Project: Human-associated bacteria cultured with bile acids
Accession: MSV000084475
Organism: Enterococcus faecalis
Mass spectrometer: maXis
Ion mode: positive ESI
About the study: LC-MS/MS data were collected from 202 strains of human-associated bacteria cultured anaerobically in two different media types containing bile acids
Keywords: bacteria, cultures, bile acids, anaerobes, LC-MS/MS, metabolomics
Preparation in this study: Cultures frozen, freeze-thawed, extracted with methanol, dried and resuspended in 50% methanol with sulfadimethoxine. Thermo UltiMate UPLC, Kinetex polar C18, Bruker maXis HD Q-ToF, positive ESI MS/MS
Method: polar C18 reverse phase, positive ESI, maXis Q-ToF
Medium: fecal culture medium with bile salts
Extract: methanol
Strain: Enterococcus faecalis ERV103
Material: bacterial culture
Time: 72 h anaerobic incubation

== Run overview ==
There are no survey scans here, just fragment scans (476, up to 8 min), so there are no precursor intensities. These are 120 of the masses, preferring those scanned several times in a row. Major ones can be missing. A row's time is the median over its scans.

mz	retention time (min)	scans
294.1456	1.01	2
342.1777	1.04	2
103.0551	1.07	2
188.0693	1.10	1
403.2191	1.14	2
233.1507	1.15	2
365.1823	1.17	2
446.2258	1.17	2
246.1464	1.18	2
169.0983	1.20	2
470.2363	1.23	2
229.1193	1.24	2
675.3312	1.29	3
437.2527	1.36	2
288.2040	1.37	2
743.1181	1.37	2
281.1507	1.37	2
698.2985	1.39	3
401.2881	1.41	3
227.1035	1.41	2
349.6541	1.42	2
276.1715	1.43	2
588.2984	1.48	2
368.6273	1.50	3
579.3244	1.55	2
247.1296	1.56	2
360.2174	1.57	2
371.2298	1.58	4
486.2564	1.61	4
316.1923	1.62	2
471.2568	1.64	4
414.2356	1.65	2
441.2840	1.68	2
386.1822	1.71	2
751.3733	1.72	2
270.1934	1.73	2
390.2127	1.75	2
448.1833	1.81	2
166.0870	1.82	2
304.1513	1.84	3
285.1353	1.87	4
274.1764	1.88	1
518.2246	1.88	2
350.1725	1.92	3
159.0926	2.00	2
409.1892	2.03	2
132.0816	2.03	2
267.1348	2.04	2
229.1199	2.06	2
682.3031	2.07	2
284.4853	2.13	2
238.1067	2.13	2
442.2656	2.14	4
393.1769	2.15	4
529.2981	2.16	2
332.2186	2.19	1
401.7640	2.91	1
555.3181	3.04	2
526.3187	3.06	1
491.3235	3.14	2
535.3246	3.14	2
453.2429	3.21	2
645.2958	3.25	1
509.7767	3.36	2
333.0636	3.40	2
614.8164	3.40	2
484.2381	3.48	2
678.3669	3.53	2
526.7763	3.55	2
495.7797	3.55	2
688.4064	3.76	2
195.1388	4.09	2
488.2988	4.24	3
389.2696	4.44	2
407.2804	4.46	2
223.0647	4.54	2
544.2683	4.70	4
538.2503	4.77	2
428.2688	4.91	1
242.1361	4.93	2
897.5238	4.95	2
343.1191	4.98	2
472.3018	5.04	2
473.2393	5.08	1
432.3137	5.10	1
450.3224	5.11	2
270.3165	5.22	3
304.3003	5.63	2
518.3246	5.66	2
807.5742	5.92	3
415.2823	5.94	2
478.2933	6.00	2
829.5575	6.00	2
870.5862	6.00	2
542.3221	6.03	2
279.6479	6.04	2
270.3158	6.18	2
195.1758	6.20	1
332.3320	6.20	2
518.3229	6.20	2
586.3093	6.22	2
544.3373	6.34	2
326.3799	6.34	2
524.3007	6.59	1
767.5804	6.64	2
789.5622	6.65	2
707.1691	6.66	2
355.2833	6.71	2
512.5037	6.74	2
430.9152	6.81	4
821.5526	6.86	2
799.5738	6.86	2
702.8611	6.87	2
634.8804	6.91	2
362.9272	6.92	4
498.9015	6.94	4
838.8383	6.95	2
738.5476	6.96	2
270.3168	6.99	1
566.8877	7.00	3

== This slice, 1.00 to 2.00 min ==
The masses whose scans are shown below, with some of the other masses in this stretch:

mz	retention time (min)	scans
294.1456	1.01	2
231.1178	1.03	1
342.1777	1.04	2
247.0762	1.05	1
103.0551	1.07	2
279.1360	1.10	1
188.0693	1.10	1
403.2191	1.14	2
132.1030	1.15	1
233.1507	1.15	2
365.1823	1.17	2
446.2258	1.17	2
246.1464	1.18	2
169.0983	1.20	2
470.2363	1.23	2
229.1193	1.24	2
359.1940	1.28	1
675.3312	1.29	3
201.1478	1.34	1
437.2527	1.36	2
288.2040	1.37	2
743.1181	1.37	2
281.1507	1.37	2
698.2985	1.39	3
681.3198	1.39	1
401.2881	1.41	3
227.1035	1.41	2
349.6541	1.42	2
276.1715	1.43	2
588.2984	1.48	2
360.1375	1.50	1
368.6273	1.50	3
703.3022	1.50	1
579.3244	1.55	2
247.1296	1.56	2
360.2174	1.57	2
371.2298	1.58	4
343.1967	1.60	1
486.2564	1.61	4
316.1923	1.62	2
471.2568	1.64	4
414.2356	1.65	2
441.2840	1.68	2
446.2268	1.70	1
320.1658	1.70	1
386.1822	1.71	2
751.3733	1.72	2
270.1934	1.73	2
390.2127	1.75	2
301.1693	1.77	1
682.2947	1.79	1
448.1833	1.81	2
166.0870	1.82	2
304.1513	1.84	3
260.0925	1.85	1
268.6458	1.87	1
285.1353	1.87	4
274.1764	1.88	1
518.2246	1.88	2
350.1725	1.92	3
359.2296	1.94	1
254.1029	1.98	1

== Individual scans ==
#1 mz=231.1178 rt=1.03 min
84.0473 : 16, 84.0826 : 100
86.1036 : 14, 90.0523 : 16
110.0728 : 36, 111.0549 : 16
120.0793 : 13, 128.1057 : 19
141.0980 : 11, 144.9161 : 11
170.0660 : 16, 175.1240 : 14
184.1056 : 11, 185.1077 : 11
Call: Not annotated.

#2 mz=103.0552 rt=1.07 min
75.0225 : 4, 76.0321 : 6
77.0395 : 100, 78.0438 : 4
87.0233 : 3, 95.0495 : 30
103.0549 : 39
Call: The ion is C8H7+.
Assigned peaks:
77.0395: C6H5+
103.0549: C8H7+ (precursor)

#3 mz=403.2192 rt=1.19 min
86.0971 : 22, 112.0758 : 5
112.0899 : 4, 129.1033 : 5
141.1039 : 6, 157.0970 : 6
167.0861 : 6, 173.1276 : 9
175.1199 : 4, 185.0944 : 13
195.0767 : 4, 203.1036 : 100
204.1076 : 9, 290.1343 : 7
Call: Ion C17H31N4O7+, likely [M+H]+ of C17H30N4O7; structure open. Class: Polypeptides.
Assigned peaks:
86.0971: C5H12N+
112.0758: C6H10NO+
129.1033: C6H13N2O+
141.1039: C7H13N2O+
157.0970: C7H13N2O2+
167.0861: C13H11+
175.1199: C6H15N4O2+
185.0944: C8H13N2O3+
195.0767: C9H11N2O3+
203.1036: C8H15N2O4+
290.1343: C11H20N3O6+
Ranked candidates for C17H30N4O7 [M+H]+:
CCC(C)C(N)C(=O)NC(CO)C(=O)N1CCCC1C(=O)NC(CO)C(=O)O (in silico) (0.10)
CC(C)CC(N)C(=O)NC(CO)C(=O)N1CCCC1C(=O)NC(CO)C(=O)O (in silico) (0.06)
something else (0.84)

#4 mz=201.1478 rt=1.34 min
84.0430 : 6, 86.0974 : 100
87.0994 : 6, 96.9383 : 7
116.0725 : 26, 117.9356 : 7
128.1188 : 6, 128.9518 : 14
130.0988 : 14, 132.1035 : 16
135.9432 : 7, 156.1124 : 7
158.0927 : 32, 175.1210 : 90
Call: Low-mass fragments fit 132.1035 C6H14NO2+.

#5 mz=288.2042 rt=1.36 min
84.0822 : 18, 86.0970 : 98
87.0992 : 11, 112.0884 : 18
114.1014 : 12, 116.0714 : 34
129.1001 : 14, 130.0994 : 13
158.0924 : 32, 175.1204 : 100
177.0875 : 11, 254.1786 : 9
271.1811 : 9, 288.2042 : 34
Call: The ion is C12H26N5O3+. Class: Carboxylic acids and derivatives.
Assigned peaks:
84.0822: C5H10N+
86.0970: C5H12N+
112.0884: C5H10N3+
116.0714: C5H10NO2+
158.0924: C6H12N3O2+
175.1204: C6H15N4O2+
288.2042: C12H26N5O3+ (precursor)

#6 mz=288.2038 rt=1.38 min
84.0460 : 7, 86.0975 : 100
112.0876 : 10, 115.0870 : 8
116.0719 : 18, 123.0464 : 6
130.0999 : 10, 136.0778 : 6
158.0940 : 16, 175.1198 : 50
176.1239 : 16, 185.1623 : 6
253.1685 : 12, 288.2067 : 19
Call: Ion C12H26N5O3+, likely [M+H]+ of C12H25N5O3; structure open. Class: Carboxylic acids and derivatives.
Assigned peaks:
84.0460: C4H6NO+
86.0975: C5H12N+
112.0876: C5H10N3+
115.0870: C5H11N2O+
116.0719: C5H10NO2+
158.0940: C6H12N3O2+
175.1198: C6H15N4O2+
253.1685: C12H21N4O2+
288.2067: C12H26N5O3+ (precursor)
Ranked candidates for C12H25N5O3 [M+H]+:
LR dipeptide, CC(C)CC(N)C(=O)NC(CCCN=C(N)N)C(=O)O (0.24)
isoleucylarginine, CCC(C)C(N)C(=O)NC(CCCN=C(N)N)C(=O)O (0.13)
something else (0.63)

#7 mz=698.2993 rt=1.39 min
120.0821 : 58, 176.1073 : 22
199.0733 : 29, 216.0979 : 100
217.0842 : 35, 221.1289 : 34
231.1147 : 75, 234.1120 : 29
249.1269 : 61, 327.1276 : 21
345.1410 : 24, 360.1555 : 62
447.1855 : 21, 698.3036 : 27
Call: Ion C29H44N7O13+, likely [M+H]+ of C29H43N7O13; structure open. Class: Carboxylic acids and derivatives.
Assigned peaks:
120.0821: C8H10N+
176.1073: C11H14NO+
221.1289: C12H17N2O2+
231.1147: C13H15N2O2+
234.1120: C9H12N7O+
249.1269: C16H15N3+•
698.3036: C29H44N7O13+ (precursor)
Ranked candidates for C29H43N7O13 [M+H]+:
CC(O)C(NC(=O)C(N)Cc1ccccc1)C(=O)NC(CCC(=O)O)C(=O)NC(CO)C(=O)NC(CCC(N)=O)C(=O)NC(CO)C(=O)O (in silico) (0.17)
something else (0.83)

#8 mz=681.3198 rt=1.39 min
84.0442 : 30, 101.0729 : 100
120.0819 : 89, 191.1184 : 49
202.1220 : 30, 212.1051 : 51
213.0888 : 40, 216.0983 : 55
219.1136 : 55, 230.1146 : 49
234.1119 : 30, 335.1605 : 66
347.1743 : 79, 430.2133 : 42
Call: Ion C29H45N8O11+, likely [M+H]+ of C29H44N8O11; structure open. Class: Polypeptides.
Assigned peaks:
84.0442: C4H6NO+
120.0819: C8H10N+
191.1184: C11H15N2O+
212.1051: C9H14N3O3+
216.0983: C8H14N3O4+
219.1136: C12H15N2O2+
234.1119: C9H12N7O+
Ranked candidates for C29H44N8O11 [M+H]+:
CC(NC(=O)C(N)Cc1ccccc1)C(=O)NC(CCC(N)=O)C(=O)NC(C(=O)NC(CCC(N)=O)C(=O)NC(CO)C(=O)O)C(C)O (in silico) (0.19)
something else (0.81)

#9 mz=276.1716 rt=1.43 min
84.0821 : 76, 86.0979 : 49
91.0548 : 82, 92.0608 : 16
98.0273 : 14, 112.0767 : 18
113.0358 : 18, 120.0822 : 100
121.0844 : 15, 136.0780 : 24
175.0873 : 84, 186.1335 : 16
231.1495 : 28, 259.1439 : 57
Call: The ion is C15H22N3O2+. Class: Carboxylic acids and derivatives.
Assigned peaks:
84.0821: C5H10N+
86.0979: C5H12N+
91.0548: C7H7+
112.0767: C6H10NO+
113.0358: C4H5N2O2+
120.0822: C8H10N+
175.0873: C10H11N2O+
231.1495: C14H19N2O+
259.1439: C15H19N2O2+
Ranked candidates for C15H21N3O2 [M+H]+:
3-(4-aminobutyl)-6-benzylpiperazine-2,5-dione, NCCCCC1NC(=O)C(Cc2ccccc2)NC1=O (0.41)
something else (0.59)

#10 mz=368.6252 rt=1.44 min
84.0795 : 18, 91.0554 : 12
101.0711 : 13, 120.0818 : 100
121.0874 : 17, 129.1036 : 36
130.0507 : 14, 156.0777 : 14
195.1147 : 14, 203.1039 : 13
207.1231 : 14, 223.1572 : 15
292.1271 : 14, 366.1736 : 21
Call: Low-mass fragments fit 130.0507 C5H8NO3+, 129.1036 C6H13N2O+, 120.0818 C8H10N+, 101.0711 C4H9N2O+, 91.0554 C7H7+. Often a marker: 120.0818 (phenylalanine immonium); isomers are possible.

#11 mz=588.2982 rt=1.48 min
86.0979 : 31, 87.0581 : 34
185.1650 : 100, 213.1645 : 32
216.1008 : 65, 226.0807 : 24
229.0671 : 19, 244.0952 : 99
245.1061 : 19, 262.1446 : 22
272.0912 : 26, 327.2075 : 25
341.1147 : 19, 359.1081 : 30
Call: Ion formula probably C24H42N7O10+. This scan alone may not settle the call.
Assigned peaks:
86.0979: C5H12N+
185.1650: C10H21N2O+
213.1645: C16H21+
216.1008: C9H10N7+
327.2075: C20H27N2O2+
341.1147: C15H19NO8+•
359.1081: C14H19N2O9+

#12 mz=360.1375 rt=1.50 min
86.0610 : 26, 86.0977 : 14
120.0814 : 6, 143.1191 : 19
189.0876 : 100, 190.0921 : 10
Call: Low-mass fragments fit 120.0814 C8H10N+, 86.0977 C5H12N+, 86.0610 C4H8NO+.

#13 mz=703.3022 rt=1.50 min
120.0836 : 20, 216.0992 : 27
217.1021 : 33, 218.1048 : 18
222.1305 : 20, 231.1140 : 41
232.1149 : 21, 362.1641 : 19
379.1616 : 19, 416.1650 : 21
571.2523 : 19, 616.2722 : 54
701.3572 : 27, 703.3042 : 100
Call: Ion formula probably C29H44N8NaO11+. This ion alone may not settle the call.
Assigned peaks:
222.1305: C16H16N+
231.1140: C13H15N2O2+
703.3042: C29H44N8NaO11+ (precursor)

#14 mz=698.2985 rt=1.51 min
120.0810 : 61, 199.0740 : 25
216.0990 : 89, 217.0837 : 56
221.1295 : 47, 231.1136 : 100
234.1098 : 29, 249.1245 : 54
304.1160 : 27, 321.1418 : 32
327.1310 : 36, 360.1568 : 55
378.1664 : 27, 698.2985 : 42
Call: Ion C29H44N7O13+, likely [M+H]+ of C29H43N7O13; structure open. Class: Carboxylic acids and derivatives.
Assigned peaks:
120.0810: C8H10N+
221.1295: C12H17N2O2+
231.1136: C13H15N2O2+
249.1245: C13H17N2O3+
698.2985: C29H44N7O13+ (precursor)
Ranked candidates for C29H43N7O13 [M+H]+:
CC(O)C(NC(=O)C(N)Cc1ccccc1)C(=O)NC(CCC(=O)O)C(=O)NC(CO)C(=O)NC(CCC(N)=O)C(=O)NC(CO)C(=O)O (in silico) (0.17)
something else (0.83)

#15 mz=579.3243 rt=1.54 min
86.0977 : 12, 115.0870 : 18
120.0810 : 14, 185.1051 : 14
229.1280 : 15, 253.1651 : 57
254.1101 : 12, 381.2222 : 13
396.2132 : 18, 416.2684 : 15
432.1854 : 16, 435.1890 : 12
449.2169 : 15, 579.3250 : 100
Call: Low-mass fragments fit 120.0810 C8H10N+, 115.0870 C5H11N2O+, 86.0977 C5H12N+. Often a marker: 120.0810 (phenylalanine immonium), 86.0977 (leucine or isoleucine immonium); isomers are possible.

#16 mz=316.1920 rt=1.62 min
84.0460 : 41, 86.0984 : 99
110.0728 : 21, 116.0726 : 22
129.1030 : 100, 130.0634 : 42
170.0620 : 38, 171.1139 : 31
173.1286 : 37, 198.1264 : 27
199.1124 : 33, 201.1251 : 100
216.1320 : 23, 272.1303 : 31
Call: Low-mass fragments fit 84.0460 C4H6NO+. Often a marker: 84.0460 (glutamate or glutamine fragment); isomers are possible.

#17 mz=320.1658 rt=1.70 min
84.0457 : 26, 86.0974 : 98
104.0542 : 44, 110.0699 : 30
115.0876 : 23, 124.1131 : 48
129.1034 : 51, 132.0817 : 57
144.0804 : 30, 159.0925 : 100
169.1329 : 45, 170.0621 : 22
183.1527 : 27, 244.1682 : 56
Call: Low-mass fragments fit 159.0925 C10H11N2+, 132.0817 C9H10N+, 124.1131 C8H14N+, 115.0876 C5H11N2O+, 86.0974 C5H12N+, 84.0457 C4H6NO+. Often a marker: 159.0925 (tryptophan immonium), 86.0974 (leucine or isoleucine immonium), 84.0457 (glutamate or glutamine fragment); isomers are possible.

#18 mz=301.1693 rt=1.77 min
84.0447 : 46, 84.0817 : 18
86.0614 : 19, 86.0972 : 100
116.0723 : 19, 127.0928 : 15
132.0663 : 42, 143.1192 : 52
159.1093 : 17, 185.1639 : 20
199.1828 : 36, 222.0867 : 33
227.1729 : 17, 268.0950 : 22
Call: Low-mass fragments fit 116.0723 C5H10NO2+, 86.0972 C5H12N+, 86.0614 C4H8NO+, 84.0817 C5H10N+, 84.0447 C4H6NO+. Often a marker: 86.0972 (leucine or isoleucine immonium), 84.0817 (lysine or pipecolate immonium), 84.0447 (glutamate or glutamine fragment); isomers are possible.

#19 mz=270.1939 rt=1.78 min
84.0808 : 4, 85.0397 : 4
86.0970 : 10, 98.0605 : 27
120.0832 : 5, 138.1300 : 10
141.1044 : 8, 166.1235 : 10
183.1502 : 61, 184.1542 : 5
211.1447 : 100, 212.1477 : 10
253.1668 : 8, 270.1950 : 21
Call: Ion C12H24N5O2+, likely [M+H]+ of C12H23N5O2; structure open. Class: Carboxylic acids and derivatives.
Assigned peaks:
84.0808: C5H10N+
86.0970: C5H12N+
98.0605: C5H8NO+
166.1235: C10H16NO+
183.1502: C10H19N2O+
211.1447: C11H19N2O2+
253.1668: C12H21N4O2+
270.1950: C12H24N5O2+ (precursor)
Ranked candidates for C12H23N5O2 [M+H]+:
cyclo(L-Leu-Arg), CC(C)CC1NC(=O)C(CCCNC(=N)N)NC1=O (0.44)
CCC(C)C1NC(=O)C(CCCNC(=N)N)NC1=O (in silico) (0.07)
something else (0.49)

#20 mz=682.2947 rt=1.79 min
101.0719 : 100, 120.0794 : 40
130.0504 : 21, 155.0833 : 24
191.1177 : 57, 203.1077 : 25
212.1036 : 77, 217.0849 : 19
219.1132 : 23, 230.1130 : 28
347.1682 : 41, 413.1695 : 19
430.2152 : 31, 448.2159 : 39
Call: Low-mass fragments fit 130.0504 C5H8NO3+, 101.0719 C4H9N2O+.

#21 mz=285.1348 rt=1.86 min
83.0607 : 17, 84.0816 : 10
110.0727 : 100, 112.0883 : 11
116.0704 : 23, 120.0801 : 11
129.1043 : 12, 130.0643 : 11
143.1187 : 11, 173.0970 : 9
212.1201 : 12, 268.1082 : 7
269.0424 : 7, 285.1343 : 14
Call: Ion formula probably C15H17N4O2+.
Assigned peaks:
83.0607: C4H7N2+
84.0816: C5H10N+
110.0727: C5H8N3+
112.0883: C5H10N3+
116.0704: C5H10NO2+
173.0970: C12H13O+
212.1201: C13H14N3+
268.1082: C15H14N3O2+
285.1343: C15H17N4O2+ (precursor)

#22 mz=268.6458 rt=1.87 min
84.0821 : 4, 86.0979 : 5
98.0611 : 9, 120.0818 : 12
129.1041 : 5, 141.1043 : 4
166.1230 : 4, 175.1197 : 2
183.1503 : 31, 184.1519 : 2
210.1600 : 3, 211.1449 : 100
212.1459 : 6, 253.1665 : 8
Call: Not annotated.

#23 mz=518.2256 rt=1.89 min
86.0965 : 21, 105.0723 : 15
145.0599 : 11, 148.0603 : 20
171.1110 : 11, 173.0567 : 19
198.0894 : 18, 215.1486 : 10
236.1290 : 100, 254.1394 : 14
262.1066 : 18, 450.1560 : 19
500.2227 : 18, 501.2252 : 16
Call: Low-mass fragments fit 86.0965 C5H12N+. Often a marker: 86.0965 (leucine or isoleucine immonium); isomers are possible.

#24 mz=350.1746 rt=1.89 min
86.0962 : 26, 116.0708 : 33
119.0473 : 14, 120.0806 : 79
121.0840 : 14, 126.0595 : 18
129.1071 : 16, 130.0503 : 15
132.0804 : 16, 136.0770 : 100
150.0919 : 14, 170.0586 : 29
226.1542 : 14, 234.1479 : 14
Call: Ion formula probably C14H28N3O5S+. This scan alone may not settle the call.
Assigned peaks:
86.0962: C5H12N+
116.0708: C5H10NO2+
119.0473: C6H5N3+•
120.0806: C8H10N+
130.0503: C5H8NO3+
132.0804: C9H10N+
136.0770: C8H10NO+
150.0919: C9H12NO+
170.0586: C8H10O4+•
Ranked candidates for C14H27N3O5S [M+H]+:
Ser-Leu-Met, CSCCC(NC(=O)C(CC(C)C)NC(=O)C(N)CO)C(=O)O (0.12)
Leu-Ser-Met, CSCCC(NC(=O)C(CO)NC(=O)C(N)CC(C)C)C(=O)O (0.11)
Ser-Ile-Met, CCC(C)C(NC(=O)C(N)CO)C(=O)NC(CCSC)C(=O)O (0.05)
Ile-Ser-Met, CCC(C)C(N)C(=O)NC(CO)C(=O)NC(CCSC)C(=O)O (0.03)
something else (0.69)

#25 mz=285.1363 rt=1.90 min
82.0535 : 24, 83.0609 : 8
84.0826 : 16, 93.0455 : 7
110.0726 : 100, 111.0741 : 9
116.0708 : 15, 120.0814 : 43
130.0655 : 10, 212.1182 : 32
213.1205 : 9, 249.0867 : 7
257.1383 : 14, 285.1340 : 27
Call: [M+H]+ of C15H16N4O2; a weak lead is CYCLO(-HIS-PHE), O=C1NC(Cc2cnc[nH]2)C(=O)NC1Cc1ccccc1 or something close to it. Class: Carboxylic acids and derivatives.
Assigned peaks:
83.0609: C4H7N2+
93.0455: C5H5N2+
110.0726: C5H8N3+
116.0708: C5H10NO2+
120.0814: C8H10N+
130.0655: C9H8N+
212.1182: C13H14N3+
285.1340: C15H17N4O2+ (precursor)

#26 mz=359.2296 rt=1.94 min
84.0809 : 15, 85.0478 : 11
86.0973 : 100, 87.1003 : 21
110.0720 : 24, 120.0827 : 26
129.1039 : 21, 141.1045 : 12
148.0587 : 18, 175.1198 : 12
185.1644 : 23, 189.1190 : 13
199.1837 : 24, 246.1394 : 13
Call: Low-mass fragments fit 129.1039 C6H13N2O+, 120.0827 C8H10N+, 86.0973 C5H12N+, 84.0809 C5H10N+. Often a marker: 120.0827 (phenylalanine immonium), 86.0973 (leucine or isoleucine immonium), 84.0809 (lysine or pipecolate immonium); isomers are possible.

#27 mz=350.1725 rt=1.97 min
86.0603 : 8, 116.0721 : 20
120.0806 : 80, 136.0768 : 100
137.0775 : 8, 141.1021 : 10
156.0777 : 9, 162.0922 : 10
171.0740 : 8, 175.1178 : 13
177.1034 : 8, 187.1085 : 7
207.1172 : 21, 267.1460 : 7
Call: Ion C17H24N3O5+, likely [M+H]+ of C17H23N3O5; structure open. This scan alone may not settle the call.
Assigned peaks:
86.0603: C4H8NO+
116.0721: C5H10NO2+
120.0806: C8H10N+
136.0768: C8H10NO+
141.1021: C7H13N2O+
156.0777: C6H10N3O2+
162.0922: C10H12NO+
177.1034: C10H13N2O+
187.1085: C8H15N2O3+
207.1172: C16H15+
Ranked candidates for C17H23N3O5 [M+H]+:
Tyr-Ala-Pro, CC(NC(=O)C(N)Cc1ccc(O)cc1)C(=O)N1CCCC1C(=O)O (0.33)
Ala-Tyr-Pro, CC(N)C(=O)NC(Cc1ccc(O)cc1)C(=O)N1CCCC1C(=O)O (0.08)
something else (0.59)

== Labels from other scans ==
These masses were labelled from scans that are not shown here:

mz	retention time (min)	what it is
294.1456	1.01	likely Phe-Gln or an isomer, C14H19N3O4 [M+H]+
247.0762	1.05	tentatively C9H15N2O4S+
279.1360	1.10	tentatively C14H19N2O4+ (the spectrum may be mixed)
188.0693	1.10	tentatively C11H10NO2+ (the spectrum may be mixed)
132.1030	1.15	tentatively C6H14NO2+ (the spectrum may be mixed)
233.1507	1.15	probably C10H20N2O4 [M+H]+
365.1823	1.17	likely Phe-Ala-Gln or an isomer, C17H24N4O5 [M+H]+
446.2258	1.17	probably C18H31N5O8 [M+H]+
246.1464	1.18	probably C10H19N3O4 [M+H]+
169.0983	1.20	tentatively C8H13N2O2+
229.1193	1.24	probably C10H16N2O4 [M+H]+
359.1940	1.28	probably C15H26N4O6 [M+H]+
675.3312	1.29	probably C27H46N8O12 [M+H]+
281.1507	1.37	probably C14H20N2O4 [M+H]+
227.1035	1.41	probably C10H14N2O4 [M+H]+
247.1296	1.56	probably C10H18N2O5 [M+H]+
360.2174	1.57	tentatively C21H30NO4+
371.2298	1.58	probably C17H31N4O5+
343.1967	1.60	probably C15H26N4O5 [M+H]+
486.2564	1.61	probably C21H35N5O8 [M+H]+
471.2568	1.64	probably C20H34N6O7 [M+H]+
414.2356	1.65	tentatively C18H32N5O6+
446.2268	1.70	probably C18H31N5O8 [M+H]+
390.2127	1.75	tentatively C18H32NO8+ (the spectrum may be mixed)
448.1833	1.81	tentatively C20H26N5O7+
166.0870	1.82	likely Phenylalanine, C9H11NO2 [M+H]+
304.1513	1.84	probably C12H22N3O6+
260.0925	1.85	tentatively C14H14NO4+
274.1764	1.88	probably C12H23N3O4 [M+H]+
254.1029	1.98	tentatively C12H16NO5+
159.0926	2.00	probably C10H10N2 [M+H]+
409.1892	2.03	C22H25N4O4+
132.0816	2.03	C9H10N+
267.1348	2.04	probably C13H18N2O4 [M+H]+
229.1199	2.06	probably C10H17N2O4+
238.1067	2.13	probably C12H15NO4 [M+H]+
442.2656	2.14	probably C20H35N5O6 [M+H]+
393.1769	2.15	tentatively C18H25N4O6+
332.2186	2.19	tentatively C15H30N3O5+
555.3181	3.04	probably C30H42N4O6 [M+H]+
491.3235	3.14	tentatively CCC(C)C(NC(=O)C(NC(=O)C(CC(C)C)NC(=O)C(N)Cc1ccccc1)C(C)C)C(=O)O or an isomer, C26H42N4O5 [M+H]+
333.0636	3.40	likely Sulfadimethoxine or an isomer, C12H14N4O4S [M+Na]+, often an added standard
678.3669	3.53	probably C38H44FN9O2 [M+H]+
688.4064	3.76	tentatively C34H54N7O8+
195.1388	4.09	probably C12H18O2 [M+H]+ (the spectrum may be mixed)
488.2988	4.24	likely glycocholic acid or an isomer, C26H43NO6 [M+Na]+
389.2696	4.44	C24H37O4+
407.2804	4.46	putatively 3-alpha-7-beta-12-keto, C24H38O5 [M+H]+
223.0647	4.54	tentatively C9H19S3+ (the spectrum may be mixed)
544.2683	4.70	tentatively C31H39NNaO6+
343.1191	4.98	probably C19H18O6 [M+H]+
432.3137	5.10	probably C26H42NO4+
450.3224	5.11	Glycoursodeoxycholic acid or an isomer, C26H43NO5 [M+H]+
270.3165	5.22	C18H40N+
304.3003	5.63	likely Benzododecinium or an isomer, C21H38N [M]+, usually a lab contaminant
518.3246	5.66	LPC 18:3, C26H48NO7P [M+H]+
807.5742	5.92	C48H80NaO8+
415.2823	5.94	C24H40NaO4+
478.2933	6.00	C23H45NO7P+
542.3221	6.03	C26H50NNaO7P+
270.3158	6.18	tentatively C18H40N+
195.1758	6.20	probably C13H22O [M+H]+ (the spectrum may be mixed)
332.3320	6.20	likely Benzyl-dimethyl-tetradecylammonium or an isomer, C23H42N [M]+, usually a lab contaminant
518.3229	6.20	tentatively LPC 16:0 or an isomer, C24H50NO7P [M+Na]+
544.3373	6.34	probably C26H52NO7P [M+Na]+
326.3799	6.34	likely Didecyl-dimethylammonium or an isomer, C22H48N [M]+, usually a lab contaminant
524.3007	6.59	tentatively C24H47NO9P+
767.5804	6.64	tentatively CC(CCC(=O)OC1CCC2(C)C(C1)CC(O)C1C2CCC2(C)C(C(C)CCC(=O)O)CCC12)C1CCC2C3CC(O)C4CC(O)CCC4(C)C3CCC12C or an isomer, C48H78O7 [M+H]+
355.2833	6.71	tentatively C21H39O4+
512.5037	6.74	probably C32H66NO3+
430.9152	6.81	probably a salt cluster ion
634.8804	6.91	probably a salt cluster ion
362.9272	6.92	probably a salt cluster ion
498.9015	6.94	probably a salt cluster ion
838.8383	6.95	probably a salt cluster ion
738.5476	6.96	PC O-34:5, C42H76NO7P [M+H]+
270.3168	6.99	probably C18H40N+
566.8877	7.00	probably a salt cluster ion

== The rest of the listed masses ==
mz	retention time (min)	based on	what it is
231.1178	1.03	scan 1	unknown
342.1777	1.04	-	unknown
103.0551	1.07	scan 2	C8H7+
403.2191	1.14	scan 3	probably C17H30N4O7 [M+H]+
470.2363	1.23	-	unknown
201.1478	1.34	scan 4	unknown
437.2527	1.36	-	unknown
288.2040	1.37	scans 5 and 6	probably C12H25N5O3 [M+H]+
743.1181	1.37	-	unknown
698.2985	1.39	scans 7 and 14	probably C29H43N7O13 [M+H]+
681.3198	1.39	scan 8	probably C29H44N8O11 [M+H]+
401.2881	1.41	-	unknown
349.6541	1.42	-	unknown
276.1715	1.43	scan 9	C15H22N3O2+
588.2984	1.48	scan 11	tentatively C24H42N7O10+
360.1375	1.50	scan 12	unknown
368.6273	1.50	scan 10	unknown
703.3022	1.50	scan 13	tentatively C29H44N8NaO11+
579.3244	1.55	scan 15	unknown
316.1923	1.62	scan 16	unknown
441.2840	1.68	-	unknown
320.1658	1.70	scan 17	unknown
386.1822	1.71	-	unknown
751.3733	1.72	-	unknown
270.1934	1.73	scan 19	probably C12H23N5O2 [M+H]+
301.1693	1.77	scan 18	unknown
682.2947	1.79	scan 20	unknown
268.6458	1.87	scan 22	unknown
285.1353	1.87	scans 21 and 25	tentatively CYCLO(-HIS-PHE) or an isomer, C15H16N4O2 [M+H]+
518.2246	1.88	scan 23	unknown
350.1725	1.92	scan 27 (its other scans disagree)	probably C17H23N3O5 [M+H]+
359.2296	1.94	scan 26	unknown
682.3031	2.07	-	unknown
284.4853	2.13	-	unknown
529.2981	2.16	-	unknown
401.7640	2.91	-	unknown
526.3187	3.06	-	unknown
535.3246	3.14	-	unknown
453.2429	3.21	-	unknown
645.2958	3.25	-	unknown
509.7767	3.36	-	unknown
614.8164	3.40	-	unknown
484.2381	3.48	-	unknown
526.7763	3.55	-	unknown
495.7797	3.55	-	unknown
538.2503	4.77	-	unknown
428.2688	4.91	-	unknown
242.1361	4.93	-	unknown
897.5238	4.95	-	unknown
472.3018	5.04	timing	probably [M+Na]+ of the molecule that gives 450.3224 (Glycoursodeoxycholic acid or an isomer)
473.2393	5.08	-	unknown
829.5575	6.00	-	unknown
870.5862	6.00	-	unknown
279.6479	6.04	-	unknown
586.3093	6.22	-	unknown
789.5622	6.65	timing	probably [M+Na]+ of the molecule that gives 767.5804 (C48H78O7)
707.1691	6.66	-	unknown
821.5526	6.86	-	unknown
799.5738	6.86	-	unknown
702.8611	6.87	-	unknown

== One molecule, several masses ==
- At 5.11 min, 2 masses probably come from one molecule, Glycoursodeoxycholic acid or an isomer (C26H43NO5): 450.3224 [M+H]+ and 472.3018 [M+Na]+.
- At 6.64 min, 2 masses probably come from one molecule, tentatively CC(CCC(=O)OC1CCC2(C)C(C1)CC(O)C1C2CCC2(C)C(C(C)CCC(=O)O)CCC12)C1CCC2C3CC(O)C4CC(O)CCC4(C)C3CCC12C or an isomer (C48H78O7): 767.5804 [M+H]+ and 789.5622 [M+Na]+.